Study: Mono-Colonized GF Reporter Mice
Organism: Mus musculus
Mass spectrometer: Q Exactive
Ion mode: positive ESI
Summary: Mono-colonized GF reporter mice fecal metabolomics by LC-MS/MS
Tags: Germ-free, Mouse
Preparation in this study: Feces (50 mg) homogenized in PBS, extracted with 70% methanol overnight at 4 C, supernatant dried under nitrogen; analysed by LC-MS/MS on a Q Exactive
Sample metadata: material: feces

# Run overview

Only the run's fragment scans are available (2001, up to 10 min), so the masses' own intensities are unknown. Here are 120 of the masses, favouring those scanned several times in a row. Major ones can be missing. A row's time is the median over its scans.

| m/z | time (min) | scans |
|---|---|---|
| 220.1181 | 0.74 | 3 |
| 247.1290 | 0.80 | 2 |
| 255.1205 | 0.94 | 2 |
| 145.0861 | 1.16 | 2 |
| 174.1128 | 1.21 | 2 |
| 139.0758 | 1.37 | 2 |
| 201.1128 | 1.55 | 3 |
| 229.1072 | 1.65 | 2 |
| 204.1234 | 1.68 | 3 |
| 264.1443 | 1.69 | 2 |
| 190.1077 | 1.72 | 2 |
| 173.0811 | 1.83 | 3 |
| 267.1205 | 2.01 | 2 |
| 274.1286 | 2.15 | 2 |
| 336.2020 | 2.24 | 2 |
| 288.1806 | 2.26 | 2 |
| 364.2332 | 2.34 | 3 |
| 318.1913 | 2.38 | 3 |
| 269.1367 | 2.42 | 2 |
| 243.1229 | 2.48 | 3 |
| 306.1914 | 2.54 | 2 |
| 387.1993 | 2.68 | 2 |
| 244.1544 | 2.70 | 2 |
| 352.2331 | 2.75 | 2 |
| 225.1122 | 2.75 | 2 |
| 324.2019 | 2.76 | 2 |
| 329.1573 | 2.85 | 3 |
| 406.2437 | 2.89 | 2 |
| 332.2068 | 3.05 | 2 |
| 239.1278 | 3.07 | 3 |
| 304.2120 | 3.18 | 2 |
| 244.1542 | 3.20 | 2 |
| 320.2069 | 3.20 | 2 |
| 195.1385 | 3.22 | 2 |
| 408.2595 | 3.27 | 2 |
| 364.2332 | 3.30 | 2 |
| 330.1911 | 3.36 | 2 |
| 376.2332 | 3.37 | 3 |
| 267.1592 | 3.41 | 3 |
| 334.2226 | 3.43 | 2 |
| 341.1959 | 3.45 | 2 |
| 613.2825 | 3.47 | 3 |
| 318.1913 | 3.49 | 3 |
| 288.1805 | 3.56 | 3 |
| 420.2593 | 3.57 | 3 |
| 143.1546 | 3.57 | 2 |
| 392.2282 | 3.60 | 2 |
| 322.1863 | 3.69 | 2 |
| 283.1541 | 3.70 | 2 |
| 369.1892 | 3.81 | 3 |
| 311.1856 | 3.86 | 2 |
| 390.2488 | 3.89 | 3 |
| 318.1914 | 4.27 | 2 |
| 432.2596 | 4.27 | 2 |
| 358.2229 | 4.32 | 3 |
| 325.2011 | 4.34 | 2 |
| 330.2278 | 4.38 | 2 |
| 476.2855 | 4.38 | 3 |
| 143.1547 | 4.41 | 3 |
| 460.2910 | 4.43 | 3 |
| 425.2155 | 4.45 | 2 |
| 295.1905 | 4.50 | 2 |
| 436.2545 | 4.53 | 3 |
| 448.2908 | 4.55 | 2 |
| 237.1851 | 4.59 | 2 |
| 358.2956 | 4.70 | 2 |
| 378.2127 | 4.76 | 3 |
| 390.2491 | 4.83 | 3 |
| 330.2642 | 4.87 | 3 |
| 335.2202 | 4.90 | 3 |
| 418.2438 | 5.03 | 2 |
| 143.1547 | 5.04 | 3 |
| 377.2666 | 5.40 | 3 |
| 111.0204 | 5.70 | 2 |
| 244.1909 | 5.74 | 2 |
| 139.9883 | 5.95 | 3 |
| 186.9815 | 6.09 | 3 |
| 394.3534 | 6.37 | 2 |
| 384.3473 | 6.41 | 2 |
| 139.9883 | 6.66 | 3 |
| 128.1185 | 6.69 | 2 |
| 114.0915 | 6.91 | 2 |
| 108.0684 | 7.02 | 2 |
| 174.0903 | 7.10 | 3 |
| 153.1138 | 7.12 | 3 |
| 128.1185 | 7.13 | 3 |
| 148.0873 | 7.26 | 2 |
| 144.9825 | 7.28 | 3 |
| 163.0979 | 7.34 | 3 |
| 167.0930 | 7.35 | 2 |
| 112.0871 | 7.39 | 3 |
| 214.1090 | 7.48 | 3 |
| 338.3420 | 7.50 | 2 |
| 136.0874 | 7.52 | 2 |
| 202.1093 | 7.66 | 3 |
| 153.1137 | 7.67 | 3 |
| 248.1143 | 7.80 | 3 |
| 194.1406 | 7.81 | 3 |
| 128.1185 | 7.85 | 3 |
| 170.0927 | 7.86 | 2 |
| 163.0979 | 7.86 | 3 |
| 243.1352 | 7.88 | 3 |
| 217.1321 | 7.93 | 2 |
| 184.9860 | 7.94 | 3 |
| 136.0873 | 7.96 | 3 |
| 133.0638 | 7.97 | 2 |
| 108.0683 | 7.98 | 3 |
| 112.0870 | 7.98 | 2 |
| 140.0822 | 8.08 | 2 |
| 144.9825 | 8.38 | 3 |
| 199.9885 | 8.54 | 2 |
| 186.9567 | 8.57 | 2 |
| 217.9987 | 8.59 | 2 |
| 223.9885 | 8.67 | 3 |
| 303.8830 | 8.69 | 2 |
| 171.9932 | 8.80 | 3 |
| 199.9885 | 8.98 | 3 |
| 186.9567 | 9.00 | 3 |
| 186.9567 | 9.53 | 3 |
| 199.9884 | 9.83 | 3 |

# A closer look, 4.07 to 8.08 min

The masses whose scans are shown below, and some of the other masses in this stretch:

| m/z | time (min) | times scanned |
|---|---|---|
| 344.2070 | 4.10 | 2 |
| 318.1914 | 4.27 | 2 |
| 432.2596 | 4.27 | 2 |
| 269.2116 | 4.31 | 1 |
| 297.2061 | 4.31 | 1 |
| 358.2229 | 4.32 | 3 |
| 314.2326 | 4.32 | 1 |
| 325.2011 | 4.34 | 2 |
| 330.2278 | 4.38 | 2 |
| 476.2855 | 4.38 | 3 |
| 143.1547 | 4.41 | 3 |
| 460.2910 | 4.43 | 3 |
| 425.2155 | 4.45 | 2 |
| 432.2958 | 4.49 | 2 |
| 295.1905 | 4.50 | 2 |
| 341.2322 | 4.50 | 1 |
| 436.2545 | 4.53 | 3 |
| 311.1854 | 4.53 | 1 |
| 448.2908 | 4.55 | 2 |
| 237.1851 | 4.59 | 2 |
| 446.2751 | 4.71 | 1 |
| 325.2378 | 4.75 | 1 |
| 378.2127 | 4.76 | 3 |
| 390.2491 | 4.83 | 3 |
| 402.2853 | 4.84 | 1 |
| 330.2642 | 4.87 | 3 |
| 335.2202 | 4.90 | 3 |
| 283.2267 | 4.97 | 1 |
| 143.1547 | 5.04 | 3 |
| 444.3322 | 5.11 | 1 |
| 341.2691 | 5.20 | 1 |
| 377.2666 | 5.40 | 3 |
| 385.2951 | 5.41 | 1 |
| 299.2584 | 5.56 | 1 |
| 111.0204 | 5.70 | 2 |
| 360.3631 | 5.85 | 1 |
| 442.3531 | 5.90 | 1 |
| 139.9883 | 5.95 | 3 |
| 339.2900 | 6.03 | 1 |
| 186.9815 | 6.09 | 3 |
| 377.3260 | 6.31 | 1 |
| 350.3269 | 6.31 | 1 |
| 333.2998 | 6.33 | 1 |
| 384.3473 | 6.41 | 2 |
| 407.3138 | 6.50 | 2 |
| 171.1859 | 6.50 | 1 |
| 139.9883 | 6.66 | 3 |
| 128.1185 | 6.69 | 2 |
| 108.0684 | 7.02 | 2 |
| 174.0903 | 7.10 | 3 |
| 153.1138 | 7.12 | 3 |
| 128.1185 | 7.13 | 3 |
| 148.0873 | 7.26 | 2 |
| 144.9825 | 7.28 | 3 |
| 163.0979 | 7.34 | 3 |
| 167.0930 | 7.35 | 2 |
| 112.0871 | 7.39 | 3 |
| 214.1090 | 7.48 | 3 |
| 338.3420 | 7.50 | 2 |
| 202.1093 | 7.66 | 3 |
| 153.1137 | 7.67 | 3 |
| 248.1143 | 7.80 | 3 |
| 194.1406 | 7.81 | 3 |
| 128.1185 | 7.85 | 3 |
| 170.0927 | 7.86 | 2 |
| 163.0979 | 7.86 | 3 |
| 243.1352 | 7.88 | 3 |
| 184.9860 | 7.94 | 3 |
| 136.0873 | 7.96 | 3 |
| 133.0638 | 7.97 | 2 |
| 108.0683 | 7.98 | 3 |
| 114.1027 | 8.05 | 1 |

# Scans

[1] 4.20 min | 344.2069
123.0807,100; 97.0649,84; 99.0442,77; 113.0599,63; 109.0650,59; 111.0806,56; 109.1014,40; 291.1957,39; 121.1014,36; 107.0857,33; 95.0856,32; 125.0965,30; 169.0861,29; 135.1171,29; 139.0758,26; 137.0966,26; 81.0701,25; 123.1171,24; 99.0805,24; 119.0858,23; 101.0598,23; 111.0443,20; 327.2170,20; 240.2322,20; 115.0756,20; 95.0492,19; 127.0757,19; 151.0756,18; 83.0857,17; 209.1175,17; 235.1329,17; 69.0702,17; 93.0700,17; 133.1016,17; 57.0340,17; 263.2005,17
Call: Best ion formula, uncertain: C17H30NO6+. (p = 0.73).
Peak assignments: 57.0340 C3H5O+; 69.0702 C5H9+; 81.0701 C6H9+; 83.0857 C6H11+; 93.0700 C7H9+; 95.0492 C6H7O+; 95.0856 C7H11+; 97.0649 C6H9O+; 99.0442 C5H7O2+; 99.0805 C6H11O+; 101.0598 C5H9O2+; 107.0857 C8H11+; 109.0650 C7H9O+; 109.1014 C8H13+; 111.0443 C6H7O2+; 111.0806 C7H11O+; 113.0599 C6H9O2+; 115.0756 C6H11O2+; 119.0858 C9H11+; 123.1171 C9H15+; 125.0965 C8H13O+; 127.0757 C7H11O2+; 133.1016 C10H13+; 135.1171 C10H15+; 139.0758 C8H11O2+; 151.0756 C9H11O2+; 169.0861 C9H13O3+; 209.1175 C12H17O3+; 235.1329 C14H19O3+

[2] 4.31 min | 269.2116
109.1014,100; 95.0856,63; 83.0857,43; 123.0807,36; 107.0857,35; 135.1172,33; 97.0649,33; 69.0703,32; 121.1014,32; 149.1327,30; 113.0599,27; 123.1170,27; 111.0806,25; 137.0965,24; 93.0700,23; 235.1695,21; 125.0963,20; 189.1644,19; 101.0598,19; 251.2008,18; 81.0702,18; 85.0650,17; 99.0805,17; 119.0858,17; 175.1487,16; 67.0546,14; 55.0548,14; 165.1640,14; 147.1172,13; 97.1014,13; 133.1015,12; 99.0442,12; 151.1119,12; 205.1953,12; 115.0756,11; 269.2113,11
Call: Ion formula C16H29O3+; adduct and structure open. (p = 0.97).
Peak assignments: 55.0548 C4H7+; 67.0546 C5H7+; 69.0703 C5H9+; 81.0702 C6H9+; 83.0857 C6H11+; 85.0650 C5H9O+; 93.0700 C7H9+; 95.0856 C7H11+; 97.0649 C6H9O+; 97.1014 C7H13+; 99.0442 C5H7O2+; 99.0805 C6H11O+; 101.0598 C5H9O2+; 107.0857 C8H11+; 109.1014 C8H13+; 111.0806 C7H11O+; 113.0599 C6H9O2+; 115.0756 C6H11O2+; 119.0858 C9H11+; 123.1170 C9H15+; 125.0963 C8H13O+; 133.1015 C10H13+; 135.1172 C10H15+; 147.1172 C11H15+; 149.1327 C11H17+; 151.1119 C10H15O+; 165.1640 C12H21+; 175.1487 C13H19+; 189.1644 C14H21+; 205.1953 C15H25+ loss of CH2O2 + H2O; 235.1695 C15H23O2+; 251.2008 C16H27O2+ loss of H2O; 269.2113 C16H29O3+ precursor

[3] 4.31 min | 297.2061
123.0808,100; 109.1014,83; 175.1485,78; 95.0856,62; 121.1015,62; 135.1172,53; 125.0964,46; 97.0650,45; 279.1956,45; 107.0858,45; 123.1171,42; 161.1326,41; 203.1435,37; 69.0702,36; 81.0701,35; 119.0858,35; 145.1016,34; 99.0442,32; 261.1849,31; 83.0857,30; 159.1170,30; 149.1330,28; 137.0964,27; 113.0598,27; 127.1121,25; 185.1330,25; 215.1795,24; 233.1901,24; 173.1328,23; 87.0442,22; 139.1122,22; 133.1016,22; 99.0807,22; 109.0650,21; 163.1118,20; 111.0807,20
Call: Ion formula C17H29O4+; adduct and structure open. (p = 0.97).
Peak assignments: 69.0702 C5H9+; 81.0701 C6H9+; 83.0857 C6H11+; 87.0442 C4H7O2+; 95.0856 C7H11+; 97.0650 C6H9O+; 99.0442 C5H7O2+; 99.0807 C6H11O+; 107.0858 C8H11+; 109.0650 C7H9O+; 109.1014 C8H13+; 111.0807 C7H11O+; 113.0598 C6H9O2+; 119.0858 C9H11+; 123.1171 C9H15+; 125.0964 C8H13O+; 127.1121 C8H15O+; 133.1016 C10H13+; 135.1172 C10H15+; 139.1122 C9H15O+; 145.1016 C11H13+; 149.1330 C11H17+; 159.1170 C12H15+; 161.1326 C12H17+; 163.1118 C11H15O+; 175.1485 C13H19+; 185.1330 C14H17+; 203.1435 C14H19O+; 215.1795 C16H23+; 233.1901 C16H25O+ loss of CH2O2 + H2O; 261.1849 C17H25O2+ loss of 2 H2O; 279.1956 C17H27O3+ loss of H2O

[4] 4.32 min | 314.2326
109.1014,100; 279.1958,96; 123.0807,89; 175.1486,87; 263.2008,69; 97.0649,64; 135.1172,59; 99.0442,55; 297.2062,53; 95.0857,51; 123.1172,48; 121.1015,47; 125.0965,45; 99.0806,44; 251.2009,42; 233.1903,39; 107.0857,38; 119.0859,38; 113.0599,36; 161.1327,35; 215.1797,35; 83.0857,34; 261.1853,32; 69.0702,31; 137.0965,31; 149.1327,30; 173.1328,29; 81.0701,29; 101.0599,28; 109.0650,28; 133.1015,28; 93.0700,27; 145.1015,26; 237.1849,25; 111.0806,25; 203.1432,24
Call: Ion C17H32NO4+, likely [M+NH4]+ of C17H28O4; structure open. (p = 0.99).
Peak assignments: 69.0702 C5H9+; 81.0701 C6H9+; 83.0857 C6H11+; 93.0700 C7H9+; 95.0857 C7H11+; 97.0649 C6H9O+; 99.0442 C5H7O2+; 99.0806 C6H11O+; 101.0599 C5H9O2+; 107.0857 C8H11+; 109.0650 C7H9O+; 109.1014 C8H13+; 111.0806 C7H11O+; 113.0599 C6H9O2+; 119.0859 C9H11+; 123.1172 C9H15+; 125.0965 C8H13O+; 133.1015 C10H13+; 135.1172 C10H15+; 145.1015 C11H13+; 149.1327 C11H17+; 161.1327 C12H17+; 203.1432 C14H19O+; 215.1797 C16H23+; 233.1903 C16H25O+; 237.1849 C15H25O2+ loss of C2H7NO2; 251.2009 C16H27O2+ loss of CH5NO2; 261.1853 C17H25O2+ loss of 2 H2O + NH3; 279.1958 C17H27O3+ loss of H2O + NH3; 297.2062 C17H29O4+ loss of NH3
Structure candidates for C17H28O4 [M+NH4]+, most likely first: 10-Deoxymethynolide, CCC1OC(=O)C(C)C(O)C(C)CC(C)C(=O)C=CC1C: 0.10; none of these: 0.90

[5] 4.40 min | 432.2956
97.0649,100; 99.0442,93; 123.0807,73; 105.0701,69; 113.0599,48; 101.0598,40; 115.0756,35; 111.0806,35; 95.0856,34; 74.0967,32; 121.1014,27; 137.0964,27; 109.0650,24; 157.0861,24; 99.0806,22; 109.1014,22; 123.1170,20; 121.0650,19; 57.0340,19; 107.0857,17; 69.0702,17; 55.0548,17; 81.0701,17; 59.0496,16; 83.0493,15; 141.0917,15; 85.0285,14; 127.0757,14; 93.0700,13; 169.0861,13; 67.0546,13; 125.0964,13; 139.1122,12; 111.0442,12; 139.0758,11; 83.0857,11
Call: Ion formula C22H42NO7+; adduct and structure open. (p = 0.93).
Peak assignments: 55.0548 C4H7+; 57.0340 C3H5O+; 59.0496 C3H7O+; 67.0546 C5H7+; 69.0702 C5H9+; 81.0701 C6H9+; 83.0493 C5H7O+; 83.0857 C6H11+; 85.0285 C4H5O2+; 93.0700 C7H9+; 95.0856 C7H11+; 97.0649 C6H9O+; 99.0442 C5H7O2+; 99.0806 C6H11O+; 101.0598 C5H9O2+; 105.0701 C8H9+; 107.0857 C8H11+; 109.0650 C7H9O+; 109.1014 C8H13+; 111.0442 C6H7O2+; 111.0806 C7H11O+; 113.0599 C6H9O2+; 115.0756 C6H11O2+; 121.0650 C8H9O+; 123.1170 C9H15+; 125.0964 C8H13O+; 127.0757 C7H11O2+; 139.0758 C8H11O2+; 139.1122 C9H15O+; 141.0917 C8H13O2+; 157.0861 C8H13O3+; 169.0861 C9H13O3+

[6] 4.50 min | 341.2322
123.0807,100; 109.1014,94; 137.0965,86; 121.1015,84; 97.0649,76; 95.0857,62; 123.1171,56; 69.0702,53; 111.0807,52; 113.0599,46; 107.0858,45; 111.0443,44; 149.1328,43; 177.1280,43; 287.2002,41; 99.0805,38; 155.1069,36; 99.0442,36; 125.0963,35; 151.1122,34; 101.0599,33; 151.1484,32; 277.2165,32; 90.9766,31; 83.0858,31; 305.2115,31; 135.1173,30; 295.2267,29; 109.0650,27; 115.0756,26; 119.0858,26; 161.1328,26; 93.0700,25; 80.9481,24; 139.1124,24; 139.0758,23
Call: Ion formula C19H33O5+; adduct and structure open. (p = 0.99).
Peak assignments: 69.0702 C5H9+; 83.0858 C6H11+; 93.0700 C7H9+; 95.0857 C7H11+; 97.0649 C6H9O+; 99.0442 C5H7O2+; 99.0805 C6H11O+; 101.0599 C5H9O2+; 107.0858 C8H11+; 109.0650 C7H9O+; 109.1014 C8H13+; 111.0443 C6H7O2+; 111.0807 C7H11O+; 113.0599 C6H9O2+; 115.0756 C6H11O2+; 119.0858 C9H11+; 123.1171 C9H15+; 125.0963 C8H13O+; 135.1173 C10H15+; 139.0758 C8H11O2+; 139.1124 C9H15O+; 149.1328 C11H17+; 151.1122 C10H15O+; 151.1484 C11H19+; 155.1069 C9H15O2+; 161.1328 C12H17+; 177.1280 C12H17O+; 277.2165 C18H29O2+ loss of CH2O2 + H2O; 287.2002 C19H27O2+ loss of 3 H2O; 295.2267 C18H31O3+ loss of CH2O2; 305.2115 C19H29O3+ loss of 2 H2O

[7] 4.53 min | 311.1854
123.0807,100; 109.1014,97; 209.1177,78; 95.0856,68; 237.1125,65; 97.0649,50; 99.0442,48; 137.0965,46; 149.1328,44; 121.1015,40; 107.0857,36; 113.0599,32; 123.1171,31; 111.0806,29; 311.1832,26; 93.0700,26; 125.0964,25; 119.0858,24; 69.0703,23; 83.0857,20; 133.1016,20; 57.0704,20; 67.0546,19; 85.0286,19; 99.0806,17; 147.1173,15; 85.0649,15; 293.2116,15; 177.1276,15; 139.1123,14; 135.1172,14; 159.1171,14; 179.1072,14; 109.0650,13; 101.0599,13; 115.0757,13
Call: Best ion formula, uncertain: C17H27O5+. (p = 0.59).
Peak assignments: 57.0704 C4H9+; 67.0546 C5H7+; 69.0703 C5H9+; 83.0857 C6H11+; 85.0286 C4H5O2+; 85.0649 C5H9O+; 93.0700 C7H9+; 95.0856 C7H11+; 97.0649 C6H9O+; 99.0442 C5H7O2+; 99.0806 C6H11O+; 101.0599 C5H9O2+; 107.0857 C8H11+; 109.0650 C7H9O+; 109.1014 C8H13+; 111.0806 C7H11O+; 113.0599 C6H9O2+; 115.0757 C6H11O2+; 119.0858 C9H11+; 123.1171 C9H15+; 125.0964 C8H13O+; 133.1016 C10H13+; 135.1172 C10H15+; 139.1123 C9H15O+; 147.1173 C11H15+; 149.1328 C11H17+; 159.1171 C12H15+; 177.1276 C12H17O+; 179.1072 C11H15O2+; 209.1177 C12H17O3+; 237.1125 C13H17O4+ loss of C4H10O; 311.1832 C17H27O5+ precursor

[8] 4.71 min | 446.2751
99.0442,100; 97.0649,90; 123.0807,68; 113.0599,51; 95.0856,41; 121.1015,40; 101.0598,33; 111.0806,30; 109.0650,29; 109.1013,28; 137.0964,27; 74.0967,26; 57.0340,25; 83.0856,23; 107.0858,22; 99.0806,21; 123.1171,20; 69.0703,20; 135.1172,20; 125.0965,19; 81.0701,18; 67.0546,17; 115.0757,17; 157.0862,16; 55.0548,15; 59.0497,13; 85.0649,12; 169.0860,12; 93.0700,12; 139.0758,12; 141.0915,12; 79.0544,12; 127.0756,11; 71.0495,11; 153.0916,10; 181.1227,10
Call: Ion formula C22H40NO8+; adduct and structure open. (p = 0.99).
Peak assignments: 55.0548 C4H7+; 57.0340 C3H5O+; 59.0497 C3H7O+; 67.0546 C5H7+; 69.0703 C5H9+; 71.0495 C4H7O+; 79.0544 C6H7+; 81.0701 C6H9+; 83.0856 C6H11+; 85.0649 C5H9O+; 93.0700 C7H9+; 95.0856 C7H11+; 97.0649 C6H9O+; 99.0442 C5H7O2+; 99.0806 C6H11O+; 101.0598 C5H9O2+; 107.0858 C8H11+; 109.0650 C7H9O+; 109.1013 C8H13+; 111.0806 C7H11O+; 113.0599 C6H9O2+; 115.0757 C6H11O2+; 123.1171 C9H15+; 125.0965 C8H13O+; 127.0756 C7H11O2+; 135.1172 C10H15+; 139.0758 C8H11O2+; 141.0915 C8H13O2+; 153.0916 C9H13O2+; 157.0862 C8H13O3+; 169.0860 C9H13O3+; 181.1227 C11H17O2+

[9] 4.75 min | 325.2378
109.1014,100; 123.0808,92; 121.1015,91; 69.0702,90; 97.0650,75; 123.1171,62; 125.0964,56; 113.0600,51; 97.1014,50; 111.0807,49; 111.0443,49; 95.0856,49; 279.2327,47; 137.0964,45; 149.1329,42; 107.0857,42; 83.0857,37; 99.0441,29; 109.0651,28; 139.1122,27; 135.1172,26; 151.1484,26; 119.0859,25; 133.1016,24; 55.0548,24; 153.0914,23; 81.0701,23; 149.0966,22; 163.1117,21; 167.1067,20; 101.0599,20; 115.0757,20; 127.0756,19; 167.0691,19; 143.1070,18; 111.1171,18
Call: Ion formula C19H33O4+; adduct and structure open. (p = 1.00).
Peak assignments: 55.0548 C4H7+; 69.0702 C5H9+; 81.0701 C6H9+; 83.0857 C6H11+; 95.0856 C7H11+; 97.0650 C6H9O+; 97.1014 C7H13+; 99.0441 C5H7O2+; 101.0599 C5H9O2+; 107.0857 C8H11+; 109.0651 C7H9O+; 109.1014 C8H13+; 111.0443 C6H7O2+; 111.0807 C7H11O+; 111.1171 C8H15+; 113.0600 C6H9O2+; 115.0757 C6H11O2+; 119.0859 C9H11+; 123.1171 C9H15+; 125.0964 C8H13O+; 127.0756 C7H11O2+; 133.1016 C10H13+; 135.1172 C10H15+; 139.1122 C9H15O+; 143.1070 C8H15O2+; 149.0966 C10H13O+; 149.1329 C11H17+; 151.1484 C11H19+; 153.0914 C9H13O2+; 163.1117 C11H15O+; 167.1067 C10H15O2+; 279.2327 C18H31O2+ loss of CH2O2

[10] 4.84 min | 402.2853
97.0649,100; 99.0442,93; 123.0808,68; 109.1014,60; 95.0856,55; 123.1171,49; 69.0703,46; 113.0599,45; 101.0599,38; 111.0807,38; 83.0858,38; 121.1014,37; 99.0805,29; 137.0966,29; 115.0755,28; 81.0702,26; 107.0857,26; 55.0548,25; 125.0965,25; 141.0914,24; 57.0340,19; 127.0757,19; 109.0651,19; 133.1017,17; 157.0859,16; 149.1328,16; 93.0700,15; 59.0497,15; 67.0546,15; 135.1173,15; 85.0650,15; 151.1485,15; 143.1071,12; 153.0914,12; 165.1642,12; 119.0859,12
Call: Ion C21H40NO6+, likely [M+NH4]+ of C21H36O6; structure open. (p = 0.90).
Peak assignments: 55.0548 C4H7+; 57.0340 C3H5O+; 59.0497 C3H7O+; 67.0546 C5H7+; 69.0703 C5H9+; 81.0702 C6H9+; 83.0858 C6H11+; 85.0650 C5H9O+; 93.0700 C7H9+; 95.0856 C7H11+; 97.0649 C6H9O+; 99.0442 C5H7O2+; 99.0805 C6H11O+; 101.0599 C5H9O2+; 107.0857 C8H11+; 109.0651 C7H9O+; 109.1014 C8H13+; 111.0807 C7H11O+; 113.0599 C6H9O2+; 115.0755 C6H11O2+; 119.0859 C9H11+; 123.1171 C9H15+; 125.0965 C8H13O+; 127.0757 C7H11O2+; 133.1017 C10H13+; 135.1173 C10H15+; 141.0914 C8H13O2+; 143.1071 C8H15O2+; 149.1328 C11H17+; 151.1485 C11H19+; 153.0914 C9H13O2+; 157.0859 C8H13O3+; 165.1642 C12H21+

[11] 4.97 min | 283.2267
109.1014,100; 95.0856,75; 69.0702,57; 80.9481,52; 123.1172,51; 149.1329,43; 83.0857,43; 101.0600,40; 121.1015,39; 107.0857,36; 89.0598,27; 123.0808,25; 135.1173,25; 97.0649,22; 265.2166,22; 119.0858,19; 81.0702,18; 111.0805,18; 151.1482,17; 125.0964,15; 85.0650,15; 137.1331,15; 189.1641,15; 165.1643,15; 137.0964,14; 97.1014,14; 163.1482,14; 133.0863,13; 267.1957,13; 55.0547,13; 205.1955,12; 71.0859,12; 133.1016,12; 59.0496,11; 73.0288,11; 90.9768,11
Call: Ion C17H31O3+, likely [M+H]+ of C17H30O3; structure open. (p = 0.89).
Peak assignments: 55.0547 C4H7+; 59.0496 C3H7O+; 69.0702 C5H9+; 71.0859 C5H11+; 73.0288 C3H5O2+; 81.0702 C6H9+; 83.0857 C6H11+; 85.0650 C5H9O+; 95.0856 C7H11+; 97.0649 C6H9O+; 97.1014 C7H13+; 101.0600 C5H9O2+; 107.0857 C8H11+; 109.1014 C8H13+; 111.0805 C7H11O+; 119.0858 C9H11+; 123.1172 C9H15+; 125.0964 C8H13O+; 133.1016 C10H13+; 135.1173 C10H15+; 137.1331 C10H17+; 149.1329 C11H17+; 151.1482 C11H19+; 163.1482 C12H19+; 165.1643 C12H21+; 189.1641 C14H21+; 205.1955 C15H25+ loss of C2H6O3; 265.2166 C17H29O2+ loss of H2O; 267.1957 C16H27O3+ loss of CH4

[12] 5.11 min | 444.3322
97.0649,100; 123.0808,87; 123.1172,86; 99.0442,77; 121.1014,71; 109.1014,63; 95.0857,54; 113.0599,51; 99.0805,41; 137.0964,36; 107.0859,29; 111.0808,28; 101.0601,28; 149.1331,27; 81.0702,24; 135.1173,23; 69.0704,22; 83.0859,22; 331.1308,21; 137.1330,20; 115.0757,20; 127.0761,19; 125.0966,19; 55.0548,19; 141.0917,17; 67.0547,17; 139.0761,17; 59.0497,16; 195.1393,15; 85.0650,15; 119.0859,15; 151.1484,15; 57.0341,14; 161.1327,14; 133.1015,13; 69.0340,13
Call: Ion C24H46NO6+, likely [M+NH4]+ of C24H42O6; structure open. (p = 0.94).
Peak assignments: 55.0548 C4H7+; 57.0341 C3H5O+; 59.0497 C3H7O+; 67.0547 C5H7+; 69.0340 C4H5O+; 69.0704 C5H9+; 81.0702 C6H9+; 83.0859 C6H11+; 85.0650 C5H9O+; 95.0857 C7H11+; 97.0649 C6H9O+; 99.0442 C5H7O2+; 99.0805 C6H11O+; 101.0601 C5H9O2+; 107.0859 C8H11+; 109.1014 C8H13+; 111.0808 C7H11O+; 113.0599 C6H9O2+; 115.0757 C6H11O2+; 119.0859 C9H11+; 123.1172 C9H15+; 125.0966 C8H13O+; 127.0761 C7H11O2+; 133.1015 C10H13+; 135.1173 C10H15+; 137.1330 C10H17+; 139.0761 C8H11O2+; 141.0917 C8H13O2+; 149.1331 C11H17+; 151.1484 C11H19+; 161.1327 C12H17+

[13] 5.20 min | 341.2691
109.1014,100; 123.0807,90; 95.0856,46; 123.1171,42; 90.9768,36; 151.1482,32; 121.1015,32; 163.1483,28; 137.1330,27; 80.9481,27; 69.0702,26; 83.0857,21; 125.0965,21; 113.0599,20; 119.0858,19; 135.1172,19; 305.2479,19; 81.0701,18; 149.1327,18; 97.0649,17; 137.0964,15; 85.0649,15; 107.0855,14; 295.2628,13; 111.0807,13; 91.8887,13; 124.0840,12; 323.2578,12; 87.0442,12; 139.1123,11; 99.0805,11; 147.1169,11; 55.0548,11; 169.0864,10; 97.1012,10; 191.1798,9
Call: Ion C20H37O4+, likely [M+H]+ of C20H36O4; structure open. (p = 0.85).
Peak assignments: 55.0548 C4H7+; 69.0702 C5H9+; 81.0701 C6H9+; 83.0857 C6H11+; 85.0649 C5H9O+; 87.0442 C4H7O2+; 95.0856 C7H11+; 97.0649 C6H9O+; 97.1012 C7H13+; 99.0805 C6H11O+; 107.0855 C8H11+; 109.1014 C8H13+; 111.0807 C7H11O+; 113.0599 C6H9O2+; 119.0858 C9H11+; 123.1171 C9H15+; 125.0965 C8H13O+; 135.1172 C10H15+; 137.1330 C10H17+; 139.1123 C9H15O+; 147.1169 C11H15+; 149.1327 C11H17+; 151.1482 C11H19+; 163.1483 C12H19+; 169.0864 C9H13O3+; 191.1798 C14H23+; 295.2628 C19H35O2+ loss of CH2O2; 305.2479 C20H33O2+ loss of 2 H2O; 323.2578 C20H35O3+ loss of H2O

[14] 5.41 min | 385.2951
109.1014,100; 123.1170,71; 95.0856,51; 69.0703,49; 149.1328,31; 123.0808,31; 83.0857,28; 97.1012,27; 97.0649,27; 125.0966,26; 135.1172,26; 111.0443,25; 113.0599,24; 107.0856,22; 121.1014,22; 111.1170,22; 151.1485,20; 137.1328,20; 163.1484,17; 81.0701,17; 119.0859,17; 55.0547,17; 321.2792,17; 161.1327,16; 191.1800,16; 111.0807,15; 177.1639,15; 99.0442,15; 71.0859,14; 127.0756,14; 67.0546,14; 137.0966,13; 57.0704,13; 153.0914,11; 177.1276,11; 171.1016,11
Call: Ion C22H41O5+, likely [M+H]+ of C22H40O5; structure open. (p = 0.87).
Peak assignments: 55.0547 C4H7+; 57.0704 C4H9+; 67.0546 C5H7+; 69.0703 C5H9+; 71.0859 C5H11+; 81.0701 C6H9+; 83.0857 C6H11+; 95.0856 C7H11+; 97.0649 C6H9O+; 97.1012 C7H13+; 99.0442 C5H7O2+; 107.0856 C8H11+; 109.1014 C8H13+; 111.0443 C6H7O2+; 111.0807 C7H11O+; 111.1170 C8H15+; 113.0599 C6H9O2+; 119.0859 C9H11+; 123.1170 C9H15+; 125.0966 C8H13O+; 127.0756 C7H11O2+; 135.1172 C10H15+; 137.1328 C10H17+; 149.1328 C11H17+; 151.1485 C11H19+; 153.0914 C9H13O2+; 161.1327 C12H17+; 163.1484 C12H19+; 171.1016 C9H15O3+; 177.1276 C12H17O+; 177.1639 C13H21+; 191.1800 C14H23+; 321.2792 C21H37O2+ loss of CH2O2 + H2O

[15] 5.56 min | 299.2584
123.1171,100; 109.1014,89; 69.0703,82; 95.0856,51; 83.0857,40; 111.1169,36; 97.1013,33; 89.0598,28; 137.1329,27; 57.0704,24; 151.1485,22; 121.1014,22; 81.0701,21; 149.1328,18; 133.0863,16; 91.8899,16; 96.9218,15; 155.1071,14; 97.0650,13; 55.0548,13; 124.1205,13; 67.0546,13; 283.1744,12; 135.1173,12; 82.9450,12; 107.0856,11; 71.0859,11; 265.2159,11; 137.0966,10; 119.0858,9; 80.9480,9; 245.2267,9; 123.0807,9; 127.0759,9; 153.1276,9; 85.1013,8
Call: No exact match. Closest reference: FA 16:1 ([M+H]+ 255.2319), shifted by +44.0262 (+C2H4O). Likely C18H34O3, observed as [M+H]+. The scaffold is a hypothesis.
Peak assignments: 55.0548 C4H7+; 57.0704 C4H9+; 67.0546 C5H7+; 69.0703 C5H9+; 71.0859 C5H11+; 81.0701 C6H9+; 83.0857 C6H11+; 85.1013 C6H13+; 95.0856 C7H11+; 97.0650 C6H9O+; 97.1013 C7H13+; 107.0856 C8H11+; 109.1014 C8H13+; 111.1169 C8H15+; 123.1171 C9H15+; 127.0759 C7H11O2+; 135.1173 C10H15+; 137.1329 C10H17+; 149.1328 C11H17+; 151.1485 C11H19+; 153.1276 C10H17O+; 155.1071 C9H15O2+

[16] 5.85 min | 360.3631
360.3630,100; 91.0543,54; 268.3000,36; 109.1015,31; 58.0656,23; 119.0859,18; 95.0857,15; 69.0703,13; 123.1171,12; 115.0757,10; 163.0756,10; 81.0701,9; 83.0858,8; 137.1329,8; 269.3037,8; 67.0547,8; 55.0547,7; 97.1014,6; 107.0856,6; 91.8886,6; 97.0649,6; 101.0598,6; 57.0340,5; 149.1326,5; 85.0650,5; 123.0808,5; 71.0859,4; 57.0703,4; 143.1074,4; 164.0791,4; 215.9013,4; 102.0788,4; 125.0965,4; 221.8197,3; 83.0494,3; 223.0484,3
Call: [M]+ of C25H46N: Cetalkonium, CCCCCCCCCCCCCCCC[N+](C)(C)Cc1ccccc1, or an isomer much like it. (p = 1.00). Likely class: Benzene and substituted derivatives.
Peak assignments: 55.0547 C4H7+; 57.0703 C4H9+; 58.0656 C3H8N+; 67.0547 C5H7+; 69.0703 C5H9+; 71.0859 C5H11+; 81.0701 C6H9+; 83.0858 C6H11+; 91.0543 C7H7+; 95.0857 C7H11+; 97.1014 C7H13+; 107.0856 C8H11+; 109.1015 C8H13+; 119.0859 C9H11+; 123.1171 C9H15+; 137.1329 C10H17+; 149.1326 C11H17+; 268.3000 C18H38N+ loss of C7H8; 360.3630 C25H46N+ precursor

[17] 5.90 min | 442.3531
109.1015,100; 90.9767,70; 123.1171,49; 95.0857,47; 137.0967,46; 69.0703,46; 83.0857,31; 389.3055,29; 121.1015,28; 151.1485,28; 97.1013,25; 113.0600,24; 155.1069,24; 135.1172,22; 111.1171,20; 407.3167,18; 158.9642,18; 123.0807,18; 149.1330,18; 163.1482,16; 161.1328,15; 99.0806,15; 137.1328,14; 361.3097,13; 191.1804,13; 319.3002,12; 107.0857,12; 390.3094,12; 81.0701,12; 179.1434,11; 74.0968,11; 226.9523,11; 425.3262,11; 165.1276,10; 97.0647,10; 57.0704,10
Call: Ion C25H48NO5+, likely [M+NH4]+ of C25H44O5; structure open. (p = 0.93).
Peak assignments: 57.0704 C4H9+; 69.0703 C5H9+; 81.0701 C6H9+; 83.0857 C6H11+; 95.0857 C7H11+; 97.0647 C6H9O+; 97.1013 C7H13+; 99.0806 C6H11O+; 107.0857 C8H11+; 109.1015 C8H13+; 111.1171 C8H15+; 113.0600 C6H9O2+; 123.1171 C9H15+; 135.1172 C10H15+; 137.1328 C10H17+; 149.1330 C11H17+; 151.1485 C11H19+; 155.1069 C9H15O2+; 161.1328 C12H17+; 163.1482 C12H19+; 165.1276 C11H17O+; 179.1434 C12H19O+; 191.1804 C14H23+; 319.3002 C22H39O+; 361.3097 C24H41O2+; 389.3055 C25H41O3+ loss of 2 H2O + NH3; 407.3167 C25H43O4+ loss of H2O + NH3; 425.3262 C25H45O5+ loss of NH3

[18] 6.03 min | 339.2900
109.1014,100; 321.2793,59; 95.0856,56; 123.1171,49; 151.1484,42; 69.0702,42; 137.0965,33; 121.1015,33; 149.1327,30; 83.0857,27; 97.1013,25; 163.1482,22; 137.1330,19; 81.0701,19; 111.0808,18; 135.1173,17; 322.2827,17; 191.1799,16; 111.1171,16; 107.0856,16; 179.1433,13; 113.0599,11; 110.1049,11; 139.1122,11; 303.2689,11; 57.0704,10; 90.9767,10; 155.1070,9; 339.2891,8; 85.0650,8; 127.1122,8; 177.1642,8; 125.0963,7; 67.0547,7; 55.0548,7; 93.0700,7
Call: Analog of FA 18:1; mass difference +56.0262, +C3H4O. So [M+H]+ of C21H38O3. The link is tentative.
Peak assignments: 55.0548 C4H7+; 57.0704 C4H9+; 67.0547 C5H7+; 69.0702 C5H9+; 81.0701 C6H9+; 83.0857 C6H11+; 85.0650 C5H9O+; 93.0700 C7H9+; 95.0856 C7H11+; 97.1013 C7H13+; 107.0856 C8H11+; 109.1014 C8H13+; 111.0808 C7H11O+; 111.1171 C8H15+; 123.1171 C9H15+; 125.0963 C8H13O+; 127.1122 C8H15O+; 135.1173 C10H15+; 137.1330 C10H17+; 139.1122 C9H15O+; 149.1327 C11H17+; 151.1484 C11H19+; 155.1070 C9H15O2+; 163.1482 C12H19+; 177.1642 C13H21+; 179.1433 C12H19O+; 191.1799 C14H23+; 303.2689 C21H35O+ loss of 2 H2O; 321.2793 C21H37O2+ loss of H2O; 339.2891 C21H39O3+ precursor

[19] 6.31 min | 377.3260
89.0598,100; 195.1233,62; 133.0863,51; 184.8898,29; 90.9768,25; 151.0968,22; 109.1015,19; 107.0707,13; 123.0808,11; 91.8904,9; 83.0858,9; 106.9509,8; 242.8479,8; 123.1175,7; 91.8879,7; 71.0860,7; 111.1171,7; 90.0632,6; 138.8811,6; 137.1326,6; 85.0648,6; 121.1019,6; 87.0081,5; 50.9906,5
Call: Ion C21H45O5+, likely [M+H]+ of C21H44O5; structure open. (p = 0.95). Likely class: Organooxygen compounds.
Peak assignments: 71.0860 C5H11+; 83.0858 C6H11+; 85.0648 C5H9O+; 87.0081 C3H3O3+; 107.0707 C4H11O3+; 109.1015 C8H13+; 111.1171 C8H15+; 123.1175 C9H15+; 137.1326 C10H17+; 151.0968 C6H15O4+; 195.1233 C8H19O5+
Structure candidates for C21H44O5 [M+H]+, most likely first: 2-[2-[2-(2-tridecoxyethoxy)ethoxy]ethoxy]ethanol, CCCCCCCCCCCCCOCCOCCOCCOCCO: 0.46; 2-[2-[2-[2-(11-methyldodecoxy)ethoxy]ethoxy]ethoxy]ethanol, CC(C)CCCCCCCCCCOCCOCCOCCOCCO: 0.03; none of these: 0.51

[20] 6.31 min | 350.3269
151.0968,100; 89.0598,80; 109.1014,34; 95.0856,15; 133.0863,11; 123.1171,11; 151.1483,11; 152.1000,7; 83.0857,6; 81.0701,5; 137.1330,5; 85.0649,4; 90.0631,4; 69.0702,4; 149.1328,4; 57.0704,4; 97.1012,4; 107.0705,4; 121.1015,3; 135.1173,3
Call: Tentatively 2-[2-(2-tridecoxyethoxy)ethoxy]ethanol, CCCCCCCCCCCCCOCCOCCOCCO or a related isomer (C19H40O4, [M+NH4]+). (p = 0.51). Likely class: Organooxygen compounds.
Peak assignments: 69.0702 C5H9+; 81.0701 C6H9+; 83.0857 C6H11+; 85.0649 C5H9O+; 95.0856 C7H11+; 109.1014 C8H13+; 123.1171 C9H15+; 137.1330 C10H17+; 151.0968 C6H15O4+; 151.1483 C11H19+
Structure candidates for C19H40O4 [M+NH4]+, most likely first: 2-[2-(2-tridecoxyethoxy)ethoxy]ethanol, CCCCCCCCCCCCCOCCOCCOCCO: 0.38; 2-[2-(2-tridecan-2-yloxyethoxy)ethoxy]ethanol, CCCCCCCCCCCC(C)OCCOCCOCCO: 0.05; 2-[2-[2-(11-methyldodecoxy)ethoxy]ethoxy]ethanol, CC(C)CCCCCCCCCCOCCOCCOCCO: 0.04; none of these: 0.53

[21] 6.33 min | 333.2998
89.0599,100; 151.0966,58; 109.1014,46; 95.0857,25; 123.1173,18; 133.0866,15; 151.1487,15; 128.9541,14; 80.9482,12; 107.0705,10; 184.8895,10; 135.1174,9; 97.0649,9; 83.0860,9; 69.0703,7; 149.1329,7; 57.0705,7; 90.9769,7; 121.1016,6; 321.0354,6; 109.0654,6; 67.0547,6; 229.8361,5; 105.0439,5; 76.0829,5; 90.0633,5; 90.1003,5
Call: Elutes with scan 20, and together they fit one molecule, C19H40O4, as [M+NH4]+ there and [M+H]+ here. That would make the ion C19H41O4+.
Peak assignments: 57.0705 C4H9+; 67.0547 C5H7+; 69.0703 C5H9+; 83.0860 C6H11+; 95.0857 C7H11+; 97.0649 C6H9O+; 107.0705 C4H11O3+; 109.0654 C7H9O+; 109.1014 C8H13+; 123.1173 C9H15+; 135.1174 C10H15+; 149.1329 C11H17+; 151.0966 C6H15O4+; 151.1487 C11H19+
Structure candidates for C19H40O4 [M+H]+, most likely first: 2-[2-(2-tridecoxyethoxy)ethoxy]ethanol, CCCCCCCCCCCCCOCCOCCOCCO: 0.50; none of these: 0.50

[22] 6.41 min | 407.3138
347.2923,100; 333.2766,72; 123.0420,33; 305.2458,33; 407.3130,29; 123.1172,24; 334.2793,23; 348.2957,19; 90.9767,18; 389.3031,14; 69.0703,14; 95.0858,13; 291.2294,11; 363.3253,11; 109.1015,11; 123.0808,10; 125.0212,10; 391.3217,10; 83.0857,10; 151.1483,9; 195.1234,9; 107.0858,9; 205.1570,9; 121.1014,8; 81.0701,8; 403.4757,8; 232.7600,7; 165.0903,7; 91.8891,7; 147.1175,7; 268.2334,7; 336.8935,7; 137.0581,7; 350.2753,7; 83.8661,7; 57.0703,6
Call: Ion C23H44NaO4+, likely [M+Na]+ of C23H44O4; structure open. (p = 0.78).
Peak assignments: 57.0703 C4H9+; 69.0703 C5H9+; 81.0701 C6H9+; 83.0857 C6H11+; 95.0858 C7H11+; 107.0858 C8H11+; 109.1015 C8H13+; 123.0420 C5H8NaO2+; 123.1172 C9H15+; 125.0212 C4H6NaO3+; 137.0581 C6H10NaO2+; 147.1175 C11H15+; 151.1483 C11H19+; 205.1570 C12H22NaO+; 291.2294 C17H32NaO2+; 305.2458 C18H34NaO2+; 333.2766 C20H38NaO2+ loss of C3H6O2; 347.2923 C21H40NaO2+ loss of C2H4O2; 363.3253 C22H44NaO2+ loss of CO2; 389.3031 C23H42NaO3+ loss of H2O; 407.3130 C23H44NaO4+ precursor

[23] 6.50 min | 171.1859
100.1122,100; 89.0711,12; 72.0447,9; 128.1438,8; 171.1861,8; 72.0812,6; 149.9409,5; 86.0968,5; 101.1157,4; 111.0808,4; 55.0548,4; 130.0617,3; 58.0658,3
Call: Ion C10H23N2+, likely [M+H]+ of C10H22N2; structure open. (p = 0.89).
Peak assignments: 72.0812 C4H10N+ loss of C6H13N; 86.0968 C5H12N+ loss of C5H11N; 100.1122 C6H14N+ loss of C4H9N; 128.1438 C8H18N+ loss of C2H5N; 171.1861 C10H23N2+ precursor

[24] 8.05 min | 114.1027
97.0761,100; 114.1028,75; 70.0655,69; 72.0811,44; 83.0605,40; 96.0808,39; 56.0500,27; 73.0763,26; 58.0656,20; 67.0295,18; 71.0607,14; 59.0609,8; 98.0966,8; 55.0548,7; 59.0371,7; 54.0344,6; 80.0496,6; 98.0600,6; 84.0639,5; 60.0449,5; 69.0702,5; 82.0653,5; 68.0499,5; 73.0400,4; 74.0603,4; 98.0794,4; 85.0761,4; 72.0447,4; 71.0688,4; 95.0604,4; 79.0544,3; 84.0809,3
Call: Ion formula C5H12N3+; adduct and structure open. (p = 1.00).
Peak assignments: 54.0344 C3H4N+ loss of C2H8N2; 55.0548 C4H7+ loss of CH5N3; 56.0500 C3H6N+ loss of C2H6N2; 58.0656 C3H8N+ loss of C2H4N2; 59.0609 C2H7N2+ loss of C3H5N; 68.0499 C4H6N+ loss of CH6N2; 70.0655 C4H8N+ loss of CH4N2; 71.0607 C3H7N2+ loss of C2H5N; 72.0811 C4H10N+ loss of CH2N2; 73.0763 C3H9N2+ loss of C2H3N; 83.0605 C4H7N2+ loss of CH5N; 97.0761 C5H9N2+ loss of NH3; 114.1028 C5H12N3+ precursor

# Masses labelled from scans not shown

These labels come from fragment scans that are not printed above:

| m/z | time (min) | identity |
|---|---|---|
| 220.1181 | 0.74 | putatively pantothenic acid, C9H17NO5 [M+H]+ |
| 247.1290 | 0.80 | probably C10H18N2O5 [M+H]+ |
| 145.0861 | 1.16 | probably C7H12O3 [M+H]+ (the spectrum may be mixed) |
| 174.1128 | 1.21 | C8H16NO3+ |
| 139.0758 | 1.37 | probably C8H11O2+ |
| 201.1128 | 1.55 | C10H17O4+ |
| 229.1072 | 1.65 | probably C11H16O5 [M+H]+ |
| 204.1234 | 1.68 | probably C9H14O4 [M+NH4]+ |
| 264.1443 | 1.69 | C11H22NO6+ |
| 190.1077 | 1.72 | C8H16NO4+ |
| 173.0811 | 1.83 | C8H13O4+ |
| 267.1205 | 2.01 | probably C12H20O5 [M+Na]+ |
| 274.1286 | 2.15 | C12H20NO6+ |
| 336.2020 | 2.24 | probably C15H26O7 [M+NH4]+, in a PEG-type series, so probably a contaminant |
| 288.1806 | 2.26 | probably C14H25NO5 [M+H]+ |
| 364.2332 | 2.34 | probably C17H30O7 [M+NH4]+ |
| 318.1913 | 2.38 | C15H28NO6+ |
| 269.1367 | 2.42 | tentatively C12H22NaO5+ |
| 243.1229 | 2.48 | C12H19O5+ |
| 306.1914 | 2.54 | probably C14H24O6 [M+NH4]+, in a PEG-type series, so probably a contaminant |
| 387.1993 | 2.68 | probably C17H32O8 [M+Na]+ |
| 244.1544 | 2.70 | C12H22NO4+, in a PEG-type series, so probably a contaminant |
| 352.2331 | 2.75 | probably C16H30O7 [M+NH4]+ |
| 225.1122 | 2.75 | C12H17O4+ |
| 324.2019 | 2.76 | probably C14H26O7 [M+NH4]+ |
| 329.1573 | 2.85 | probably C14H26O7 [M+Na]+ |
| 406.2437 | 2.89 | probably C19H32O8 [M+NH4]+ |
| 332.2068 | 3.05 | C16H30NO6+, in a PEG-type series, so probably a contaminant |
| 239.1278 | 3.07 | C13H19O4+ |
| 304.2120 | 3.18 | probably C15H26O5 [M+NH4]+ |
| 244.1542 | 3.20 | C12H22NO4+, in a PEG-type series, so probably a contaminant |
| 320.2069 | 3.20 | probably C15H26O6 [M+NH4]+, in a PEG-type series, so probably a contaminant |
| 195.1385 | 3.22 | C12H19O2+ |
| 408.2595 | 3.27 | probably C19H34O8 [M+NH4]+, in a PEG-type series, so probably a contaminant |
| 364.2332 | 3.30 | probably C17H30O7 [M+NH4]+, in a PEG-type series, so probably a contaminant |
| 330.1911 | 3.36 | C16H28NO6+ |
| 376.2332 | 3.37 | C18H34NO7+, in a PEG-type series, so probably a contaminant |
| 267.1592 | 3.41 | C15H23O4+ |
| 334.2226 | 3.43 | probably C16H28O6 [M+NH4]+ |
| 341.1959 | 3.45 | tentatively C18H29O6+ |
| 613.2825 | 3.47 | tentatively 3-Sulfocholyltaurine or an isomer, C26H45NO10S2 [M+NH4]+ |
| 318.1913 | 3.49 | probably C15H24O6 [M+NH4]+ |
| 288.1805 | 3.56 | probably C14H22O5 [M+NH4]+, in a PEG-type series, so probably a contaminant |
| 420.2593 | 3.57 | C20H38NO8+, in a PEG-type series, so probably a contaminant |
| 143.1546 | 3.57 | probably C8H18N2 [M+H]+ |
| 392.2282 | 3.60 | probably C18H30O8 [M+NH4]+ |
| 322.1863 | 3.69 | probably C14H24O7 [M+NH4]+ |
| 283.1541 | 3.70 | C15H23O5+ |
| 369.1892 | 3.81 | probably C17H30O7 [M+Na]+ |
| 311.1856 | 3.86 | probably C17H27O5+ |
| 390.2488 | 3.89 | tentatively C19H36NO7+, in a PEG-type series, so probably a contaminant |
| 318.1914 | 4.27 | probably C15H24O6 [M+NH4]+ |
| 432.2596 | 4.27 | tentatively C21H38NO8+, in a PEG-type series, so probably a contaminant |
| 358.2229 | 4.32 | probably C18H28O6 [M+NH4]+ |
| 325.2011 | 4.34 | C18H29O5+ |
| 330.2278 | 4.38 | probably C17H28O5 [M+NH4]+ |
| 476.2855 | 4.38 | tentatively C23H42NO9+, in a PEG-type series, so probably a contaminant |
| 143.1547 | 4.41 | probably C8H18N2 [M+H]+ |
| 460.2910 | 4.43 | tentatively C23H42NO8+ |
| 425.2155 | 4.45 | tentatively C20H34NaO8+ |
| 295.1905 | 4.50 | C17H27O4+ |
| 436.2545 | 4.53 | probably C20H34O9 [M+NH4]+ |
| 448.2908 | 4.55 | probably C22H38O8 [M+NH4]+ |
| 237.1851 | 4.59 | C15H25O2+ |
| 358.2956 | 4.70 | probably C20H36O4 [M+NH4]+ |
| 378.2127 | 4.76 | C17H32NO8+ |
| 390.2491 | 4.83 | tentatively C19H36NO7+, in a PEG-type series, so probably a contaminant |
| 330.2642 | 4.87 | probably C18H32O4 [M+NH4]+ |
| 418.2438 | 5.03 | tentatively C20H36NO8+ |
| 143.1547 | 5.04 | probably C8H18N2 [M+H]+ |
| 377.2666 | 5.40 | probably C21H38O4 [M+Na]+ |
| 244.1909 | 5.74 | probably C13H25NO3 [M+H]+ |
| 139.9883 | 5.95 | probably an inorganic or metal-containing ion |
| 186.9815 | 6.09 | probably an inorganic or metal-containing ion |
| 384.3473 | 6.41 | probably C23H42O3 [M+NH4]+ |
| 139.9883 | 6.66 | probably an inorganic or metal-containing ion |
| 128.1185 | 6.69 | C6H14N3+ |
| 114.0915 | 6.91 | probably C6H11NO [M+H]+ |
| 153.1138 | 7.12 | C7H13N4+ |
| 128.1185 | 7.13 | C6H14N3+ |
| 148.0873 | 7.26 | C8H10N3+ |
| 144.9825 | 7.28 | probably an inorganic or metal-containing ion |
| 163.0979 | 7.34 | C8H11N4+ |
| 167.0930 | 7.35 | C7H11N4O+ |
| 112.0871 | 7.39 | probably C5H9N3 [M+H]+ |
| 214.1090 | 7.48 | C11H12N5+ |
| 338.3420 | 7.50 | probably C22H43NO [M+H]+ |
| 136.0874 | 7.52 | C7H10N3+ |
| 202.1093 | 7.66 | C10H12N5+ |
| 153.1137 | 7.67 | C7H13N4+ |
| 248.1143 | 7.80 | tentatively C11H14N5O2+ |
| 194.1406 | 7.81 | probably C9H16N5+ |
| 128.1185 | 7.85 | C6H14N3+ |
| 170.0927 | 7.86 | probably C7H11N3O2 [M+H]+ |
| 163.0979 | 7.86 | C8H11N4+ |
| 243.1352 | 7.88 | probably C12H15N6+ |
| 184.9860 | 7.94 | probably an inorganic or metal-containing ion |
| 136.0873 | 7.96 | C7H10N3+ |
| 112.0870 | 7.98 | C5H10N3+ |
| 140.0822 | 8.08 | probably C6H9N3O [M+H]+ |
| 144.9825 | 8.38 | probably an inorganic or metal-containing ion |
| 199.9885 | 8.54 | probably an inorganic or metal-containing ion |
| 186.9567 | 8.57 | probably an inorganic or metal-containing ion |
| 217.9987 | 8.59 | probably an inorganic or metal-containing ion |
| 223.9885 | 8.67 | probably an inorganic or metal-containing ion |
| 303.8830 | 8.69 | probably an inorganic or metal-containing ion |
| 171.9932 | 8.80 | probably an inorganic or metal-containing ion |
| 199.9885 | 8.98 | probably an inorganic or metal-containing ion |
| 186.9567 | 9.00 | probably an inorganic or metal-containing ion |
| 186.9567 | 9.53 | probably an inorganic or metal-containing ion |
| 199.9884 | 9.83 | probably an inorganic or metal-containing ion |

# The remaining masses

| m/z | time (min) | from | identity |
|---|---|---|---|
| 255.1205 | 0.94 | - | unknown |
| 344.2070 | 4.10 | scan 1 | tentatively C17H30NO6+, in a PEG-type series, so probably a contaminant |
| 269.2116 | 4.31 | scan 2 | C16H29O3+ |
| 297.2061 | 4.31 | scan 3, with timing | probably [M+H]+ of the molecule that gives 314.2326 (C17H28O4) |
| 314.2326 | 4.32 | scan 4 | probably C17H28O4 [M+NH4]+ |
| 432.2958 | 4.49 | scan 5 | C22H42NO7+ |
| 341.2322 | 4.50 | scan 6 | C19H33O5+ |
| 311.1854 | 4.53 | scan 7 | tentatively C17H27O5+ |
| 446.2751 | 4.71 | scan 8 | C22H40NO8+ |
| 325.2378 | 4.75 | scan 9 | C19H33O4+ |
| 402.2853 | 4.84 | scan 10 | probably C21H36O6 [M+NH4]+ |
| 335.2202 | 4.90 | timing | probably [M+Na]+ of the molecule that gives 330.2642 (C18H32O4) |
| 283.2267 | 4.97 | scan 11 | probably C17H30O3 [M+H]+ |
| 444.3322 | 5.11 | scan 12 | probably C24H42O6 [M+NH4]+ |
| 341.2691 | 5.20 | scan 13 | probably C20H36O4 [M+H]+ |
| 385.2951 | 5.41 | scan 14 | probably C22H40O5 [M+H]+ |
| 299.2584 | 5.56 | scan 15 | probably C18H34O3 [M+H]+ |
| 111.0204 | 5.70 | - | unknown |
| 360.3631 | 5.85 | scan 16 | Cetalkonium or an isomer, C25H46N [M]+, usually a lab contaminant |
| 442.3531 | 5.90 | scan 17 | probably C25H44O5 [M+NH4]+ |
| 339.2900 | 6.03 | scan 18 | probably C21H38O3 [M+H]+ |
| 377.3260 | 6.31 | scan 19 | probably C21H44O5 [M+H]+ |
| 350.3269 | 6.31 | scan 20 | tentatively 2-[2-(2-tridecoxyethoxy)ethoxy]ethanol or an isomer, C19H40O4 [M+NH4]+, usually a lab contaminant |
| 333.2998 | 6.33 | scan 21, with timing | probably [M+H]+ of the molecule that gives 350.3269 (tentatively 2-[2-(2-tridecoxyethoxy)ethoxy]ethanol or an isomer), usually a lab contaminant |
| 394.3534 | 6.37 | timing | probably [M+NH4]+ of the molecule that gives 377.3260 (C21H44O5) |
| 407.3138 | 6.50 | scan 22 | probably C23H44O4 [M+Na]+ |
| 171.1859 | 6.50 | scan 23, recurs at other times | probably C10H22N2 [M+H]+ (perhaps background, or a peak's tail) |
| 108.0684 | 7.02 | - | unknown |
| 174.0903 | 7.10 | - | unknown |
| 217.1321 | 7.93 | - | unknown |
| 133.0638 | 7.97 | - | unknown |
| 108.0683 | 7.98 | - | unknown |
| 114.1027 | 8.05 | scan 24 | C5H12N3+ |

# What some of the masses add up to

- At 4.32 min, 2 masses probably come from one molecule, C17H28O4: 314.2326 [M+NH4]+ and 297.2061 [M+H]+.
- At 4.87 min, 2 masses probably come from one molecule, C18H32O4: 330.2642 [M+NH4]+ and 335.2202 [M+Na]+.
- At 6.31 min, 2 masses probably come from one molecule, C21H44O5: 377.3260 [M+H]+ and 394.3534 [M+NH4]+.
- At 6.31 min, 2 masses probably come from one molecule, tentatively 2-[2-(2-tridecoxyethoxy)ethoxy]ethanol or an isomer (C19H40O4), usually a lab contaminant: 350.3269 [M+NH4]+ and 333.2998 [M+H]+.